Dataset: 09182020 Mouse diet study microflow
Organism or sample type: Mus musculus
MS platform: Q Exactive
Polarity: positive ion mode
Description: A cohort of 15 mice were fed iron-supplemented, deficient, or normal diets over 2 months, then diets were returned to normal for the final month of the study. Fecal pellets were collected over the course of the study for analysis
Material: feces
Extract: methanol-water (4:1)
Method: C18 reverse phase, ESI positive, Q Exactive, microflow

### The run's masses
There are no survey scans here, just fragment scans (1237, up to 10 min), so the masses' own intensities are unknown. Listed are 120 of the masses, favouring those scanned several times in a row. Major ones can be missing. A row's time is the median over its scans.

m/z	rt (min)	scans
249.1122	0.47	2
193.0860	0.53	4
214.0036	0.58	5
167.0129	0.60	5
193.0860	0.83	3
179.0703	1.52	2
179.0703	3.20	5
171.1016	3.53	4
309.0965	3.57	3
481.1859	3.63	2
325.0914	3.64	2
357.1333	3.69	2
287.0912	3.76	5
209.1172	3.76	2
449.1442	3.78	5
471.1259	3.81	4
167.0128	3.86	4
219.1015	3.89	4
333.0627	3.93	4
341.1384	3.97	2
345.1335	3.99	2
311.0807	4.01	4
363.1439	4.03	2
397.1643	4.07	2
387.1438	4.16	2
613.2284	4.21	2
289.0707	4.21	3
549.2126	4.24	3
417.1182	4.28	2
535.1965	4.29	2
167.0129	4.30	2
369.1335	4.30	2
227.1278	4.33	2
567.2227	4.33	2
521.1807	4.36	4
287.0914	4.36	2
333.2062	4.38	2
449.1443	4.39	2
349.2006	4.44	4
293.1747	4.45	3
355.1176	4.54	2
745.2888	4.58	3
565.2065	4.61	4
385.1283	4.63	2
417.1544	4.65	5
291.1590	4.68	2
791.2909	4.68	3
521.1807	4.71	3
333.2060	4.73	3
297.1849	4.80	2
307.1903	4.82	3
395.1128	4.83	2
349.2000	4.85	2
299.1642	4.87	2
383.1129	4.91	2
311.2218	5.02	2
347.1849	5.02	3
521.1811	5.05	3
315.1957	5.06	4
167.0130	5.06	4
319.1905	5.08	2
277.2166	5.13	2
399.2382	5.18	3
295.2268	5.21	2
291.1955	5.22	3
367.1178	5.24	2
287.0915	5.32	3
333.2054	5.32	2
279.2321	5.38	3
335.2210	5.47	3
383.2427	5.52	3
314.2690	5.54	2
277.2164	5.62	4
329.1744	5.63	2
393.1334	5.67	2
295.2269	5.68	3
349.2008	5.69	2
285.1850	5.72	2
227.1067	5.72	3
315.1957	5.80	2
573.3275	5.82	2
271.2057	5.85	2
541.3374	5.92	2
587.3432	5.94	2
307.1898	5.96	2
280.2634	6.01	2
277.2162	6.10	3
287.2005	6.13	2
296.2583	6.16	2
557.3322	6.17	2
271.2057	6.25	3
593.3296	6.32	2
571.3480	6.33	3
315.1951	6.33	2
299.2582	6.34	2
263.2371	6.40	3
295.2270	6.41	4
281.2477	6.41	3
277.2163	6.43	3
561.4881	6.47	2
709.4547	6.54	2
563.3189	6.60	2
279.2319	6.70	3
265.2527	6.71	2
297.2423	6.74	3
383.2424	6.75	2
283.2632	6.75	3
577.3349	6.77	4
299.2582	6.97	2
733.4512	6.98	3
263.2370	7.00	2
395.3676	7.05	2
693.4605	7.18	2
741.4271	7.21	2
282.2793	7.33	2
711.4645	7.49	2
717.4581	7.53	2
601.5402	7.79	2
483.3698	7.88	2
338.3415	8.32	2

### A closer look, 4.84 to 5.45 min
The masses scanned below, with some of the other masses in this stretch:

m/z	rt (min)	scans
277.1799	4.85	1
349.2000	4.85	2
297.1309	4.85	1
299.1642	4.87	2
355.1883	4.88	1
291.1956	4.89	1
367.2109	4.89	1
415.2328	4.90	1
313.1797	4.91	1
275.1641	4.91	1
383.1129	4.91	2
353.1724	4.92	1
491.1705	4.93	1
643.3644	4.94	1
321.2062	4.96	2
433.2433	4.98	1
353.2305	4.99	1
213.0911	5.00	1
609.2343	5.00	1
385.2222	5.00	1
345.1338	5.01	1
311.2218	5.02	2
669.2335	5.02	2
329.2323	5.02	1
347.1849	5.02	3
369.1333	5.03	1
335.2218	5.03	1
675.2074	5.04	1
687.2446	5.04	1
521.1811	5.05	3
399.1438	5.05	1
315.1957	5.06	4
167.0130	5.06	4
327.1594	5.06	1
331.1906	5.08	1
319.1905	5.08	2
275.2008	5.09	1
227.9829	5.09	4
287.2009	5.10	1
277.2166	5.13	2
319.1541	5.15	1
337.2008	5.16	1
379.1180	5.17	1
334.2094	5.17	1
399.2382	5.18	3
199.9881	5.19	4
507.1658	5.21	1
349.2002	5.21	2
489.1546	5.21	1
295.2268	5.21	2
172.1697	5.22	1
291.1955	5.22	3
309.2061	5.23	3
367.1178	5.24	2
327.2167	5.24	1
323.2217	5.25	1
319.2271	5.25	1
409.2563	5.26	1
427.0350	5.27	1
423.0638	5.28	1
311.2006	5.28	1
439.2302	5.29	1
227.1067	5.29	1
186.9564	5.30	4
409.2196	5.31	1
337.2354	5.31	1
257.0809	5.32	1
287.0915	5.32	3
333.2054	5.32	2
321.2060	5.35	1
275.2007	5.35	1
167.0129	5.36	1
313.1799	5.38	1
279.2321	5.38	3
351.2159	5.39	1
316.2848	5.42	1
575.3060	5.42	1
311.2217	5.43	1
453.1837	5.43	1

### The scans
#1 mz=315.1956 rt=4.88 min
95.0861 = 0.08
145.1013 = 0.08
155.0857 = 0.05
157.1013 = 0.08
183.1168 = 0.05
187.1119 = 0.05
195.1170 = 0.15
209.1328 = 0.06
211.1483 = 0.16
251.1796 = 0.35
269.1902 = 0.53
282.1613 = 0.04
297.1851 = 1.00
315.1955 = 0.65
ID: Composition C20H27O3+; not identified further. (p = 1.00).
Peak formulas, by exact mass:
  95.0861 C7H11+
  145.1013 C11H13+
  155.0857 C12H11+
  157.1013 C12H13+
  183.1168 C14H15+
  187.1119 C13H15O+
  195.1170 C15H15+
  209.1328 C16H17+
  211.1483 C16H19+
  251.1796 C19H23+
  269.1902 C19H25O+
  297.1851 C20H25O2+
  315.1955 precursor

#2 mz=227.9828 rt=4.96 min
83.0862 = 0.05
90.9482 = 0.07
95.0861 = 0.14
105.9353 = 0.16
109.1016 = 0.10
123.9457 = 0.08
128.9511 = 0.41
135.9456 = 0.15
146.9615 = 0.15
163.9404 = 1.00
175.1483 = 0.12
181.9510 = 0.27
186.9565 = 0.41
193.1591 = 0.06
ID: Reads as inorganic or metal-containing ion. (p = 0.80)

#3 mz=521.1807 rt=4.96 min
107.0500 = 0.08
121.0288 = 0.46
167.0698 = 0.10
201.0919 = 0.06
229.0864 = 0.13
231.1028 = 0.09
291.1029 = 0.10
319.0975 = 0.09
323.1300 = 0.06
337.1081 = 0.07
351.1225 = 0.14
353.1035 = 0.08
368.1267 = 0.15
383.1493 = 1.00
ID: C29H29O9+; most likely C29H28O9 as [M+H]+. No structure assigned. (p = 0.70).
Peak formulas, by exact mass:
  107.0500 C7H7O+
  121.0288 C7H5O2+
  167.0698 C9H11O3+
  201.0919 C13H13O2+
  229.0864 C14H13O3+
  231.1028 C14H15O3+
  291.1029 C19H15O3+
  319.0975 C20H15O4+
  337.1081 C20H17O5+
  351.1225 C21H19O5+
  353.1035 C20H17O6+
  368.1267 C21H20O6+•
  383.1493 C22H23O6+

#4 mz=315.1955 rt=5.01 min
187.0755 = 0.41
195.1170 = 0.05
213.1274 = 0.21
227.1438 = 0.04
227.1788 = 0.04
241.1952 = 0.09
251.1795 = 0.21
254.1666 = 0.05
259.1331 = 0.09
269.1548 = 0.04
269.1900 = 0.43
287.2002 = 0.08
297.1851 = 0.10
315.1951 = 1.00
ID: Composition C20H27O3+; not identified further. (p = 1.00).
Peak formulas, by exact mass:
  187.0755 C12H11O2+
  195.1170 C15H15+
  213.1274 C15H17O+
  227.1438 C16H19O+
  241.1952 C18H25+
  251.1795 C19H23+
  254.1666 C18H22O+•
  259.1331 C16H19O3+
  269.1548 C18H21O2+
  269.1900 C19H25O+
  287.2002 C19H27O2+
  297.1851 C20H25O2+
  315.1951 precursor

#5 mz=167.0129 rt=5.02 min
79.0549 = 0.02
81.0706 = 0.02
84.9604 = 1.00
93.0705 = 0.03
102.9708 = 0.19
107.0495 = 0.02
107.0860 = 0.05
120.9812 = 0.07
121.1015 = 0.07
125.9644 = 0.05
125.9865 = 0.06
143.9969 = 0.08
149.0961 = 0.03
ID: Reads as inorganic or metal-containing ion. (p = 0.80)

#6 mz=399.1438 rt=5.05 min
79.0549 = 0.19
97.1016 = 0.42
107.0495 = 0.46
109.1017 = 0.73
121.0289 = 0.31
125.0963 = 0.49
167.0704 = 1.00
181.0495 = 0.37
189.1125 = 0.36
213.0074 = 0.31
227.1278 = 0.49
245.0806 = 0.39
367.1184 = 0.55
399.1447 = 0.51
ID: Composition C22H23O7+; not identified further. (p = 0.99).
Candidates, with the chance of each:
  0.08 COc1cc(C=C2C(=O)OCC2Cc2cc(OC)c(O)c(OC)c2)cc(OC)c1O as [M+H-H2O]+ (in silico)
  0.07 Ciwujiatone, COc1cc(C(=O)C2COC(c3cc(OC)c(O)c(OC)c3)C2CO)cc(OC)c1O as [M+H-2H2O]+
  0.85 something else
Peak formulas, by exact mass:
  79.0549 C6H7+
  97.1016 C7H13+
  107.0495 C7H7O+
  109.1017 C8H13+
  121.0289 C7H5O2+
  125.0963 C8H13O+
  167.0704 C9H11O3+
  181.0495 C9H9O4+
  245.0806 C14H13O4+
  367.1184 C21H19O6+
  399.1447 precursor

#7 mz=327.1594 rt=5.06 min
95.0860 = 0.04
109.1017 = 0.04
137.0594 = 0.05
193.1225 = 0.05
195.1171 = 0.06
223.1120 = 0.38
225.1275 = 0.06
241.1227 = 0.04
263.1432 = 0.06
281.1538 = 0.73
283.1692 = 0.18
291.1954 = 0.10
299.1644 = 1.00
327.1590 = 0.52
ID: Composition C20H23O4+; not identified further. (p = 1.00).
Candidates, with the chance of each:
  0.32 CC12CCCC3(C)C1=C(OC2=O)C(=O)c1cc(C(C)(C)O)ccc13 as [M+H]+
  0.06 Cc1c2c3c(cc(=O)c1C)CCC14C(=O)OC(CC1C)C(C2)C34O as [M+H]+
  0.05 CC1(C(=O)O)CCCC2(C)C1=C(O)C(=O)c1cc(C(C)(C)O)ccc12 as [M+H-H2O]+
  0.05 Cc1cc(=O)c(C)c2c3c1CC1C4CC(C)C(CC2)(C(=O)O4)C31O as [M+H]+
  0.52 something else
Peak formulas, by exact mass:
  137.0594 C8H9O2+
  193.1225 C12H17O2+
  195.1171 C15H15+
  223.1120 C16H15O+
  225.1275 C16H17O+
  241.1227 C16H17O2+
  263.1432 C19H19O+
  281.1538 C19H21O2+
  283.1692 C19H23O2+
  299.1644 C19H23O3+
  327.1590 precursor

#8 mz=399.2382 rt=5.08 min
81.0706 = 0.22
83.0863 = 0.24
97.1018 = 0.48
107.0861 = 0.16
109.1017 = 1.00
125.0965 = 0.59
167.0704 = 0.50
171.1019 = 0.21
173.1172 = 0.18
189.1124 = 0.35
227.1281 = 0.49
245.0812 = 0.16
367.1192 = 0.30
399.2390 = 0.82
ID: Composition C21H35O7+; not identified further. (p = 0.94).
Peak formulas, by exact mass:
  81.0706 C6H9+
  83.0863 C6H11+
  97.1018 C7H13+
  107.0861 C8H11+
  109.1017 C8H13+
  125.0965 C8H13O+
  167.0704 C9H11O3+
  171.1019 C9H15O3+
  173.1172 C9H17O3+
  189.1124 C9H17O4+
  227.1281 C12H19O4+
  399.2390 precursor

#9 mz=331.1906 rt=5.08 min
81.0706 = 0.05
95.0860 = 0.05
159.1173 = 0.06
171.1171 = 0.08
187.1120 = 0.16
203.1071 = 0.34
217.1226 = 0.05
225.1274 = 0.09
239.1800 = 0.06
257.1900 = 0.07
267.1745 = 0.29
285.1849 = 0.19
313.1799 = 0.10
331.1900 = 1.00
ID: Composition C20H27O4+; not identified further. (p = 1.00).
Peak formulas, by exact mass:
  81.0706 C6H9+
  95.0860 C7H11+
  159.1173 C12H15+
  171.1171 C13H15+
  187.1120 C13H15O+
  203.1071 C13H15O2+
  217.1226 C14H17O2+
  225.1274 C16H17O+
  239.1800 C18H23+
  257.1900 C18H25O+
  267.1745 C19H23O+
  285.1849 C19H25O2+
  313.1799 C20H25O3+
  331.1900 precursor

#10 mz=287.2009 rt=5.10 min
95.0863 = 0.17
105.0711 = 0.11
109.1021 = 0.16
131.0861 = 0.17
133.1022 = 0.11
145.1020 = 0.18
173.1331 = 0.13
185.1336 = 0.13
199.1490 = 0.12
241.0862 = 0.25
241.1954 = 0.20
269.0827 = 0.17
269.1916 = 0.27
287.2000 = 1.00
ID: Composition C19H27O2+; not identified further. (p = 1.00).
Candidates for C19H26O2 [M+H]+, with the chance of each:
  0.06 CC12CCC3C(CC=C4CCCCC43C)C1CC(=O)C2=O
  0.04 CC12CCC3C(CC=C4CCCC(=O)C43C)C1CCC2=O
  0.90 something else
Peak formulas, by exact mass:
  95.0863 C7H11+
  105.0711 C8H9+
  109.1021 C8H13+
  131.0861 C10H11+
  133.1022 C10H13+
  145.1020 C11H13+
  173.1331 C13H17+
  185.1336 C14H17+
  199.1490 C15H19+
  241.1954 C18H25+
  287.2000 precursor

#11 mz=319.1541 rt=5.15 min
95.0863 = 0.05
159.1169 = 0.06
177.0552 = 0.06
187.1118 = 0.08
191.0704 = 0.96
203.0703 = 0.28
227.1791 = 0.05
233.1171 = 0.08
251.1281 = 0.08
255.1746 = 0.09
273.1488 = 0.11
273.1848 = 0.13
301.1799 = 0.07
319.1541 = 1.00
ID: C18H23O5+; most likely C18H22O5 as [M+H]+. No structure assigned. (p = 0.77).
Peak formulas, by exact mass:
  95.0863 C7H11+
  159.1169 C12H15+
  177.0552 C10H9O3+
  187.1118 C13H15O+
  191.0704 C11H11O3+
  203.0703 C12H11O3+
  233.1171 C14H17O3+
  251.1281 C14H19O4+
  273.1488 C17H21O3+
  319.1541 precursor

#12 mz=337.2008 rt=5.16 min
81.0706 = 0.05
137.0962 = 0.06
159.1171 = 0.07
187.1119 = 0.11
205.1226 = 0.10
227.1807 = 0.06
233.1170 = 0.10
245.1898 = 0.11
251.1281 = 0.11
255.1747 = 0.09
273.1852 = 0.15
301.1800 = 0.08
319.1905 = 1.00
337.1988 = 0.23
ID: C19H29O5+; most likely C19H28O5 as [M+H]+. No structure assigned. (p = 0.91).
Candidates for C19H28O5 [M+H]+, with the chance of each:
  0.24 CC1(CCC(=O)O)C(=O)CCC2C1CCC1(C)C(C(=O)O)CCC21
  0.04 CC(=O)C(=O)C1(C)CCC2C(C)(C)C(=O)CCC2(C)C1CC(=O)O
  0.72 something else
Peak formulas, by exact mass:
  81.0706 C6H9+
  137.0962 C9H13O+
  159.1171 C12H15+
  187.1119 C13H15O+
  205.1226 C13H17O2+
  227.1807 C17H23+
  233.1170 C14H17O3+
  245.1898 C17H25O+
  251.1281 C14H19O4+
  255.1747 C18H23O+
  273.1852 C18H25O2+
  301.1800 C19H25O3+
  319.1905 C19H27O4+
  337.1988 precursor

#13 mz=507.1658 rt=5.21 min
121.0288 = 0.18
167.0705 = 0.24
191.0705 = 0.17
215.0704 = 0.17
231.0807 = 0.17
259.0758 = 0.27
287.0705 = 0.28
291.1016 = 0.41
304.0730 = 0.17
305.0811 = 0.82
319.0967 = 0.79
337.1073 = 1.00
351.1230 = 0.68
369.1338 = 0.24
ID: C28H27O9+; most likely C28H26O9 as [M+H]+. No structure assigned. (p = 0.87).
Candidates for C28H26O9 [M+H]+, with the chance of each:
  0.21 COc1cc(C2Oc3c(OC)cc(C=CC=O)cc3C2COC(=O)c2ccc(O)cc2)cc(OC)c1O (in silico)
  0.79 something else
Peak formulas, by exact mass:
  121.0288 C7H5O2+
  167.0705 C9H11O3+
  191.0705 C11H11O3+
  215.0704 C13H11O3+
  231.0807 C17H11O+
  259.0758 C18H11O2+
  287.0705 C19H11O3+
  291.1016 C19H15O3+
  304.0730 C19H12O4+•
  305.0811 C19H13O4+
  319.0967 C20H15O4+
  337.1073 C20H17O5+
  351.1230 C21H19O5+
  369.1338 C21H21O6+

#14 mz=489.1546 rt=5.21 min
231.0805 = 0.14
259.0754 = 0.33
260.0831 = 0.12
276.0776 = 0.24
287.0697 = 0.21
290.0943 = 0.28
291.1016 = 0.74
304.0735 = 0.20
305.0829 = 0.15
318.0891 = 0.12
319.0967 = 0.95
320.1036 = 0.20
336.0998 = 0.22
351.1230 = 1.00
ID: Comes out with scan 13, and together they fit one molecule, C28H26O9, as [M+H]+ there and [M+H-H2O]+ here. The ion is then C28H25O8+.
Peak formulas, by exact mass:
  231.0805 C17H11O+
  259.0754 C18H11O2+
  260.0831 C18H12O2+•
  290.0943 C19H14O3+•
  291.1016 C19H15O3+
  304.0735 C19H12O4+•
  318.0891 C20H14O4+•
  319.0967 C20H15O4+
  336.0998 C20H16O5+•
  351.1230 C21H19O5+

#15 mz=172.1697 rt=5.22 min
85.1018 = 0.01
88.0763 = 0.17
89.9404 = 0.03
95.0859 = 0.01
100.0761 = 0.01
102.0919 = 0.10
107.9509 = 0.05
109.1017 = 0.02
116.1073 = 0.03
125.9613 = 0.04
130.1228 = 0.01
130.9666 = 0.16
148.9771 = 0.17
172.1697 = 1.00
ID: C10H22NO+; most likely C10H21NO as [M+H]+. No structure assigned.

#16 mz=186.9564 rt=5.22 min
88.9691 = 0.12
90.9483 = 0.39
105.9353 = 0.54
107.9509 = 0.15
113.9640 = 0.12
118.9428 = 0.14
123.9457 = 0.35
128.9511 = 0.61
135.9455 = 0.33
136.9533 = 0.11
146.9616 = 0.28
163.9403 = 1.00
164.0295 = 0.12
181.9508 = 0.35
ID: Reads as inorganic or metal-containing ion. (p = 0.80)

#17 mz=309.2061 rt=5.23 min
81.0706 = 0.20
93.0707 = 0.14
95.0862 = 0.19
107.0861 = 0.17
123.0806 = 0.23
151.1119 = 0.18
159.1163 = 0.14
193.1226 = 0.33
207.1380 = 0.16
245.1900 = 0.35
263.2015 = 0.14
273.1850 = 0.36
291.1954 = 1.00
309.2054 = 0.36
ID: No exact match. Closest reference: FA 18:2;O3 ([M+H-2H2O]+ 293.2111), shifted by +15.9949 (+O). 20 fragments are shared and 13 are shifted. Ion formula C18H29O4+. The scaffold is a hypothesis.
Peak formulas, by exact mass:
  81.0706 C6H9+
  93.0707 C7H9+
  95.0862 C7H11+
  107.0861 C8H11+
  123.0806 C8H11O+
  151.1119 C10H15O+
  159.1163 C12H15+
  245.1900 C17H25O+
  263.2015 C17H27O2+
  273.1850 C18H25O2+
  291.1954 C18H27O3+
  309.2054 precursor

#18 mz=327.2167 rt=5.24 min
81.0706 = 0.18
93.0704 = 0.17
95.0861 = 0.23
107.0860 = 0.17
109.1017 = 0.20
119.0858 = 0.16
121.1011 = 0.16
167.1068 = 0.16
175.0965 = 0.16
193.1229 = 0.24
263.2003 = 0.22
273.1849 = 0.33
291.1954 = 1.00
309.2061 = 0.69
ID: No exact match. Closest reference: FA 18:2;O3 ([M+H-H2O]+ 311.2217), shifted by +15.9949 (+O). (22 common, 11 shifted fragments) Ion formula C18H31O5+. The scaffold is a hypothesis.
Peak formulas, by exact mass:
  81.0706 C6H9+
  93.0704 C7H9+
  95.0861 C7H11+
  107.0860 C8H11+
  109.1017 C8H13+
  119.0858 C9H11+
  167.1068 C10H15O2+
  193.1229 C12H17O2+
  273.1849 C18H25O2+
  291.1954 C18H27O3+
  309.2061 C18H29O4+

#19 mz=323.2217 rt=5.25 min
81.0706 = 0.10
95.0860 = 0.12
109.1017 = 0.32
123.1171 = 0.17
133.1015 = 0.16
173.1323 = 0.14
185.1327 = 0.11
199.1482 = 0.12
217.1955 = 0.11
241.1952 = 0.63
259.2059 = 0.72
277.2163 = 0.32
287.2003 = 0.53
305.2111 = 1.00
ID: Level 3: related to the [M+H]+ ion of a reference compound, C=CC1(C)CC(O)C2(CCC3C(C)(C(=O)O)CCCC3(C)C2=O)C1, with -C (-12.0000 Da). 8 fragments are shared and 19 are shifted. Formula C19H30O4, [M+H]+. The scaffold is a hypothesis.
Peak formulas, by exact mass:
  95.0860 C7H11+
  109.1017 C8H13+
  123.1171 C9H15+
  133.1015 C10H13+
  173.1323 C13H17+
  217.1955 C16H25+
  241.1952 C18H25+
  259.2059 C18H27O+
  277.2163 C18H29O2+
  287.2003 C19H27O2+
  305.2111 C19H29O3+

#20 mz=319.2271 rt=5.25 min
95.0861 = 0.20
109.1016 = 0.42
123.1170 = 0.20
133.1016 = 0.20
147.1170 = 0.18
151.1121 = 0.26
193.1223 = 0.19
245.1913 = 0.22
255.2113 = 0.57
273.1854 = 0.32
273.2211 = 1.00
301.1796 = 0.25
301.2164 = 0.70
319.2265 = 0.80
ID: Composition C20H31O3+; not identified further. (p = 1.00).
Peak formulas, by exact mass:
  95.0861 C7H11+
  109.1016 C8H13+
  123.1170 C9H15+
  133.1016 C10H13+
  147.1170 C11H15+
  151.1121 C10H15O+
  193.1223 C12H17O2+
  245.1913 C17H25O+
  255.2113 C19H27+
  273.1854 C18H25O2+
  273.2211 C19H29O+
  301.2164 C20H29O2+
  319.2265 precursor

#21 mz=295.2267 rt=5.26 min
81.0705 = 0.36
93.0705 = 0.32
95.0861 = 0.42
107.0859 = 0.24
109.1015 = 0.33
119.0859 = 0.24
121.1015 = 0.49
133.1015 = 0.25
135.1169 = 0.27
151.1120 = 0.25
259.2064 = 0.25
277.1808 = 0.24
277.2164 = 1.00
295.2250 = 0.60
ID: Level 3: C18H30O3 | [M+H]+ | FA 18:3;O or isomer. Only the carbons, unsaturation and extra oxygens of the chain are known.
Peak formulas, by exact mass:
  81.0705 C6H9+
  93.0705 C7H9+
  95.0861 C7H11+
  107.0859 C8H11+
  109.1015 C8H13+
  119.0859 C9H11+
  133.1015 C10H13+
  135.1169 C10H15+
  151.1120 C10H15O+
  259.2064 C18H27O+
  277.2164 C18H29O2+
  295.2250 precursor

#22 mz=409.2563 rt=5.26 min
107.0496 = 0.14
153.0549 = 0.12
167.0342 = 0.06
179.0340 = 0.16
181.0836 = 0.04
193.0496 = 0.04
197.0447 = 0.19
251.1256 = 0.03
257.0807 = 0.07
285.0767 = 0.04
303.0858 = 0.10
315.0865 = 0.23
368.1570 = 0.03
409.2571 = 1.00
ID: Fragments with one fitting formula: 153.0549 C8H9O3+, 107.0496 C7H7O+.

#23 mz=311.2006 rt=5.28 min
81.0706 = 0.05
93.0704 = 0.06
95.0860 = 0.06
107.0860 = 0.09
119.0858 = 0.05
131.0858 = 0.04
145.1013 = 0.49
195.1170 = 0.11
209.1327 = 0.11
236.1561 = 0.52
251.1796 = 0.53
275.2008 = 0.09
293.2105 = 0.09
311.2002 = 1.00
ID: Composition C21H27O2+; not identified further. (p = 1.00).
Peak formulas, by exact mass:
  81.0706 C6H9+
  93.0704 C7H9+
  95.0860 C7H11+
  107.0860 C8H11+
  119.0858 C9H11+
  131.0858 C10H11+
  145.1013 C11H13+
  195.1170 C15H15+
  209.1327 C16H17+
  236.1561 C18H20+•
  251.1796 C19H23+
  311.2002 precursor

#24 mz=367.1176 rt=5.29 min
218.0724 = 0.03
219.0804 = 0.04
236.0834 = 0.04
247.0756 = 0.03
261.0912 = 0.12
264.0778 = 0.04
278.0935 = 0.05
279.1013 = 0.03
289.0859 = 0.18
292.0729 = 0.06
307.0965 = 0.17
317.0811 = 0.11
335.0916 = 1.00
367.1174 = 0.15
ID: C21H19O6+; most likely C21H18O6 as [M+H]+. No structure assigned. (p = 0.79).
Peak formulas, by exact mass:
  261.0912 C18H13O2+
  289.0859 C19H13O3+
  307.0965 C19H15O4+
  317.0811 C20H13O4+
  335.0916 C20H15O5+
  367.1174 precursor

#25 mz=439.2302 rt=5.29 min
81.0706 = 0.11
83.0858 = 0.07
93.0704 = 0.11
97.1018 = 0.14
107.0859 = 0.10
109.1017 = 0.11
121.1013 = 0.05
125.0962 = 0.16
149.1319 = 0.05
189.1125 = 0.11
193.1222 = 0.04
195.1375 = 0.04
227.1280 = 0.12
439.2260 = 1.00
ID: Fragments with one fitting formula: 125.0962 C8H13O+, 109.1017 C8H13+, 107.0859 C8H11+, 97.1018 C7H13+, 93.0704 C7H9+, 83.0858 C6H11+.

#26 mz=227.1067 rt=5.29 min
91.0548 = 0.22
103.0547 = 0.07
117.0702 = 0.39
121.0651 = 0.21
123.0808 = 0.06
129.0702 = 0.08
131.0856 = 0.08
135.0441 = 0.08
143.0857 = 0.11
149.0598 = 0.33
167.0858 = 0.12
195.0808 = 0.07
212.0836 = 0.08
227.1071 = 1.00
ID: Composition C15H15O2+; not identified further. (p = 1.00).
Peak formulas, by exact mass:
  91.0548 C7H7+
  103.0547 C8H7+
  117.0702 C9H9+
  121.0651 C8H9O+
  123.0808 C8H11O+
  129.0702 C10H9+
  131.0856 C10H11+
  135.0441 C8H7O2+
  143.0857 C11H11+
  149.0598 C9H9O2+
  167.0858 C13H11+
  195.0808 C14H11O+
  212.0836 C14H12O2+•
  227.1071 precursor

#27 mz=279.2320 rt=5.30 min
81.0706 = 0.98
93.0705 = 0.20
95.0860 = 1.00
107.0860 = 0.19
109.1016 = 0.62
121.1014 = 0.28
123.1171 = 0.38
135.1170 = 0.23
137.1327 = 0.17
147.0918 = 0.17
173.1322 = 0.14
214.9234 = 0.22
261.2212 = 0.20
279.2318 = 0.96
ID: Likely the lipid FA 18:3 (C18H30O2, [M+H]+). (p = 0.82).
Peak formulas, by exact mass:
  81.0706 C6H9+
  93.0705 C7H9+
  95.0860 C7H11+
  107.0860 C8H11+
  109.1016 C8H13+
  123.1171 C9H15+
  135.1170 C10H15+
  137.1327 C10H17+
  261.2212 C18H29O+
  279.2318 precursor

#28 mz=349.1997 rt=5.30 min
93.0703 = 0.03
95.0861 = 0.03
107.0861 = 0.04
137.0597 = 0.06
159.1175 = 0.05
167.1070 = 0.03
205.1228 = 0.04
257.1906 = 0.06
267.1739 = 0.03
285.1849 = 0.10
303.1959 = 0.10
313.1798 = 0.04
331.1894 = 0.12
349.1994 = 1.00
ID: Precursor loses H2O to 331.1894, 2 H2O to 313.1798, CH2O2 to 303.1959, CH2O2 + H2O to 285.1849. Fragments with one fitting formula: 167.1070 C10H15O2+, 159.1175 C12H15+, 107.0861 C8H11+, 95.0861 C7H11+, 93.0703 C7H9+.

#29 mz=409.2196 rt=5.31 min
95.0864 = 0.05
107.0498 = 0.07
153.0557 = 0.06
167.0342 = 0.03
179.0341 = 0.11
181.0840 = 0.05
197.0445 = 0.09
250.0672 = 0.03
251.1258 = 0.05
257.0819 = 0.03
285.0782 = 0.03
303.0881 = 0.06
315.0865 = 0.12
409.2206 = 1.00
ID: Best ion formula, uncertain: C20H34NaO7+. This spectrum alone may not be enough to confirm it. (p = 0.59).
Peak formulas, by exact mass:
  95.0864 C7H11+
  107.0498 C7H7O+
  153.0557 C8H9O3+
  167.0342 C8H7O4+
  179.0341 C9H7O4+
  181.0840 C8H14NaO3+
  197.0445 C9H9O5+
  251.1258 C12H20NaO4+
  409.2206 precursor

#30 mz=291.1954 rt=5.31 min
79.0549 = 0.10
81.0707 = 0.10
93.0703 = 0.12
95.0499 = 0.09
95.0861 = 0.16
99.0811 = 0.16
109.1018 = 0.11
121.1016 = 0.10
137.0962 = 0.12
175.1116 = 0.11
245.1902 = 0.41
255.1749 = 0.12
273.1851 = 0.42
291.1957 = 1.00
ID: Composition C18H27O3+; not identified further. (p = 1.00).
Peak formulas, by exact mass:
  79.0549 C6H7+
  81.0707 C6H9+
  93.0703 C7H9+
  95.0499 C6H7O+
  95.0861 C7H11+
  99.0811 C6H11O+
  109.1018 C8H13+
  137.0962 C9H13O+
  175.1116 C12H15O+
  245.1902 C17H25O+
  255.1749 C18H23O+
  273.1851 C18H25O2+
  291.1957 precursor

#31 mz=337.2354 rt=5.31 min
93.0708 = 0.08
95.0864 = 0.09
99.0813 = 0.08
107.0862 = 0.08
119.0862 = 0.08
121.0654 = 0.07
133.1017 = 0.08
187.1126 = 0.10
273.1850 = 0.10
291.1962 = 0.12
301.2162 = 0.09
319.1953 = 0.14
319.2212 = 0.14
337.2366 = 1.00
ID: Best ion formula, uncertain: C18H34NaO4+. This spectrum alone may not be enough to confirm it. (p = 0.54).
Peak formulas, by exact mass:
  93.0708 C7H9+
  95.0864 C7H11+
  99.0813 C6H11O+
  107.0862 C8H11+
  119.0862 C9H11+
  121.0654 C8H9O+
  133.1017 C10H13+
  337.2366 precursor

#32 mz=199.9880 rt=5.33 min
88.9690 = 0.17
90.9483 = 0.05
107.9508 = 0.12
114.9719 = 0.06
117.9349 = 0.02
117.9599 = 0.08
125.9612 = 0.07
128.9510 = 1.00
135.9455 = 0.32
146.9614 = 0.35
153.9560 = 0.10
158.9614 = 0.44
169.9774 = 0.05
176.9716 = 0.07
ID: Reads as inorganic or metal-containing ion. (p = 0.80)

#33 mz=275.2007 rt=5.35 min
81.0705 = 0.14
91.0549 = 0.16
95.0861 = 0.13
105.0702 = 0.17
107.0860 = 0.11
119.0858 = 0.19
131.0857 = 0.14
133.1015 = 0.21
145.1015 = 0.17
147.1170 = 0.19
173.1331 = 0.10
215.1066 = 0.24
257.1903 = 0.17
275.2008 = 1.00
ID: Composition C18H27O2+; not identified further. (p = 1.00).
Peak formulas, by exact mass:
  81.0705 C6H9+
  91.0549 C7H7+
  95.0861 C7H11+
  105.0702 C8H9+
  107.0860 C8H11+
  119.0858 C9H11+
  131.0857 C10H11+
  133.1015 C10H13+
  145.1015 C11H13+
  147.1170 C11H15+
  173.1331 C13H17+
  257.1903 C18H25O+
  275.2008 precursor

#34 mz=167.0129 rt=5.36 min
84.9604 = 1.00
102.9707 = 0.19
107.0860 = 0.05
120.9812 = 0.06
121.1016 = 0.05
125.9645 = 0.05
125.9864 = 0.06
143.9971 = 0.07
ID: Reads as inorganic or metal-containing ion. (p = 0.80)

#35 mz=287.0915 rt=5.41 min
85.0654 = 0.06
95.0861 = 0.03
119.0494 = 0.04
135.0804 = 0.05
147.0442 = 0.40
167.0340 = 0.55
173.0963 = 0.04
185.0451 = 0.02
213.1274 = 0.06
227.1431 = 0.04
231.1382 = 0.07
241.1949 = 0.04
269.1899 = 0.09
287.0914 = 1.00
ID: Tentatively Sakuranetin, COc1cc(O)c2c(c1)OC(c1ccc(O)cc1)CC2=O or a related isomer (C16H14O5, [M+H]+). (p = 0.57).
Candidates for C16H14O5 [M+H]+, with the chance of each:
  0.11 Helichrysetin, COc1cc(O)cc(O)c1C(=O)C=Cc1ccc(O)cc1
  0.11 Sakuranetin, COc1cc(O)c2c(c1)OC(c1ccc(O)cc1)CC2=O
  0.03 COc1cc(O)cc2c1C(=O)CC(c1ccc(O)cc1)O2
  0.75 something else
Peak formulas, by exact mass:
  85.0654 C5H9O+
  119.0494 C8H7O+
  135.0804 C9H11O+
  147.0442 C9H7O2+
  167.0340 C8H7O4+
  173.0963 C12H13O+
  185.0451 C8H9O5+
  287.0914 precursor

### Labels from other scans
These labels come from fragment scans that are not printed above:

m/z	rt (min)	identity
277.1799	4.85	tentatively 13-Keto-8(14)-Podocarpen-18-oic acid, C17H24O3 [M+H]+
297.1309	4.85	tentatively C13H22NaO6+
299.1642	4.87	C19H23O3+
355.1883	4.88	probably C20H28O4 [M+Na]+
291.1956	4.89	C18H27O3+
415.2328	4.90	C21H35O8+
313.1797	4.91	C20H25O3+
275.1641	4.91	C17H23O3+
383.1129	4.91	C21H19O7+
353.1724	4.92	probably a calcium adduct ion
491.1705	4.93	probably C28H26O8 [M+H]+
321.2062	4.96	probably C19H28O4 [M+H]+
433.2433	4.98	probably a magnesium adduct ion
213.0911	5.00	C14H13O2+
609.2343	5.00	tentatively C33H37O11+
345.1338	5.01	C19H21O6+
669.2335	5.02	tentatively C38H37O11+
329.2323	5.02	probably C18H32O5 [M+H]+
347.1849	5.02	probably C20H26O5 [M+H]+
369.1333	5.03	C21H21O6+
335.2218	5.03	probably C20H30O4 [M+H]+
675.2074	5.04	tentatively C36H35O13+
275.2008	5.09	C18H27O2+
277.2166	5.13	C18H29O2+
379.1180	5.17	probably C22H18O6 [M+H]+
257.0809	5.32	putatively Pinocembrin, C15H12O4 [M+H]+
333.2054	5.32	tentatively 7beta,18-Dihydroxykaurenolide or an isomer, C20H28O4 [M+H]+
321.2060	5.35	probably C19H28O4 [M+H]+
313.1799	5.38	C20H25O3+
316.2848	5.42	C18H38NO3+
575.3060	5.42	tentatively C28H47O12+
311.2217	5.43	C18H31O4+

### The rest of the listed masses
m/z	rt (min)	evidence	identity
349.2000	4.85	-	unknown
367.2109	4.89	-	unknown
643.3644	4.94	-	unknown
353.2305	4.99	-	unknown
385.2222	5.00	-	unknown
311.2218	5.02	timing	probably [M+H-H2O]+ of the molecule that gives 329.2323 (C18H32O5)
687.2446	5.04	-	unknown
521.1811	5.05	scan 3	probably C29H28O9 [M+H]+
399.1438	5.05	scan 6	C22H23O7+
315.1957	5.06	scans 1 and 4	C20H27O3+
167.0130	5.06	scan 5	probably an inorganic or metal-containing ion
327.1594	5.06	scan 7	C20H23O4+
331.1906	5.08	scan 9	C20H27O4+
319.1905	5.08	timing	probably [M+H-H2O]+ of the molecule that gives 337.2008 (C19H28O5)
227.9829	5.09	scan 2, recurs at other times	probably an inorganic or metal-containing ion (perhaps background, or a peak's tail)
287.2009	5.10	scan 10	C19H27O2+
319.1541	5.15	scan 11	probably C18H22O5 [M+H]+
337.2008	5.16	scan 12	probably C19H28O5 [M+H]+
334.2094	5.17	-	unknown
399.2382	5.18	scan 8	C21H35O7+
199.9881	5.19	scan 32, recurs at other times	probably an inorganic or metal-containing ion (perhaps background, or a peak's tail)
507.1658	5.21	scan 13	probably C28H26O9 [M+H]+
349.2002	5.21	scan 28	unknown
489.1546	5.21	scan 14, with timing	probably [M+H-H2O]+ of the molecule that gives 507.1658 (C28H26O9)
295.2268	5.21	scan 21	tentatively FA 18:3;O or an isomer, C18H30O3 [M+H]+
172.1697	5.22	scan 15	probably C10H21NO [M+H]+
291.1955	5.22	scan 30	C18H27O3+
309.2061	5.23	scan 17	C18H29O4+
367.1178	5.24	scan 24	probably C21H18O6 [M+H]+
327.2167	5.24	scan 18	C18H31O5+
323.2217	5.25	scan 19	probably C19H30O4 [M+H]+
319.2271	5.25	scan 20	C20H31O3+
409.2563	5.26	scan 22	unknown
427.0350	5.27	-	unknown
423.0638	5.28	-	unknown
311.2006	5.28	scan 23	C21H27O2+
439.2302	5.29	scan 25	unknown
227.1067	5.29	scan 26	C15H15O2+
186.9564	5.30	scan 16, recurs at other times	probably an inorganic or metal-containing ion (perhaps background, or a peak's tail)
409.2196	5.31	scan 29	tentatively C20H34NaO7+
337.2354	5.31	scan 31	tentatively C18H34NaO4+
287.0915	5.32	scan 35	tentatively Sakuranetin or an isomer, C16H14O5 [M+H]+
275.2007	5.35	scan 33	C18H27O2+
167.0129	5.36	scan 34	probably an inorganic or metal-containing ion
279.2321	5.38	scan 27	likely FA 18:3, C18H30O2 [M+H]+
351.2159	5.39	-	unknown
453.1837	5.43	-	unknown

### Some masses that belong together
- At 5.02 min, 2 masses probably come from one molecule, C18H32O5: 329.2323 [M+H]+ and 311.2218 [M+H-H2O]+.
- At 5.16 min, 2 masses probably come from one molecule, C19H28O5: 337.2008 [M+H]+ and 319.1905 [M+H-H2O]+.
- At 5.21 min, 2 masses probably come from one molecule, C28H26O9: 507.1658 [M+H]+ and 489.1546 [M+H-H2O]+.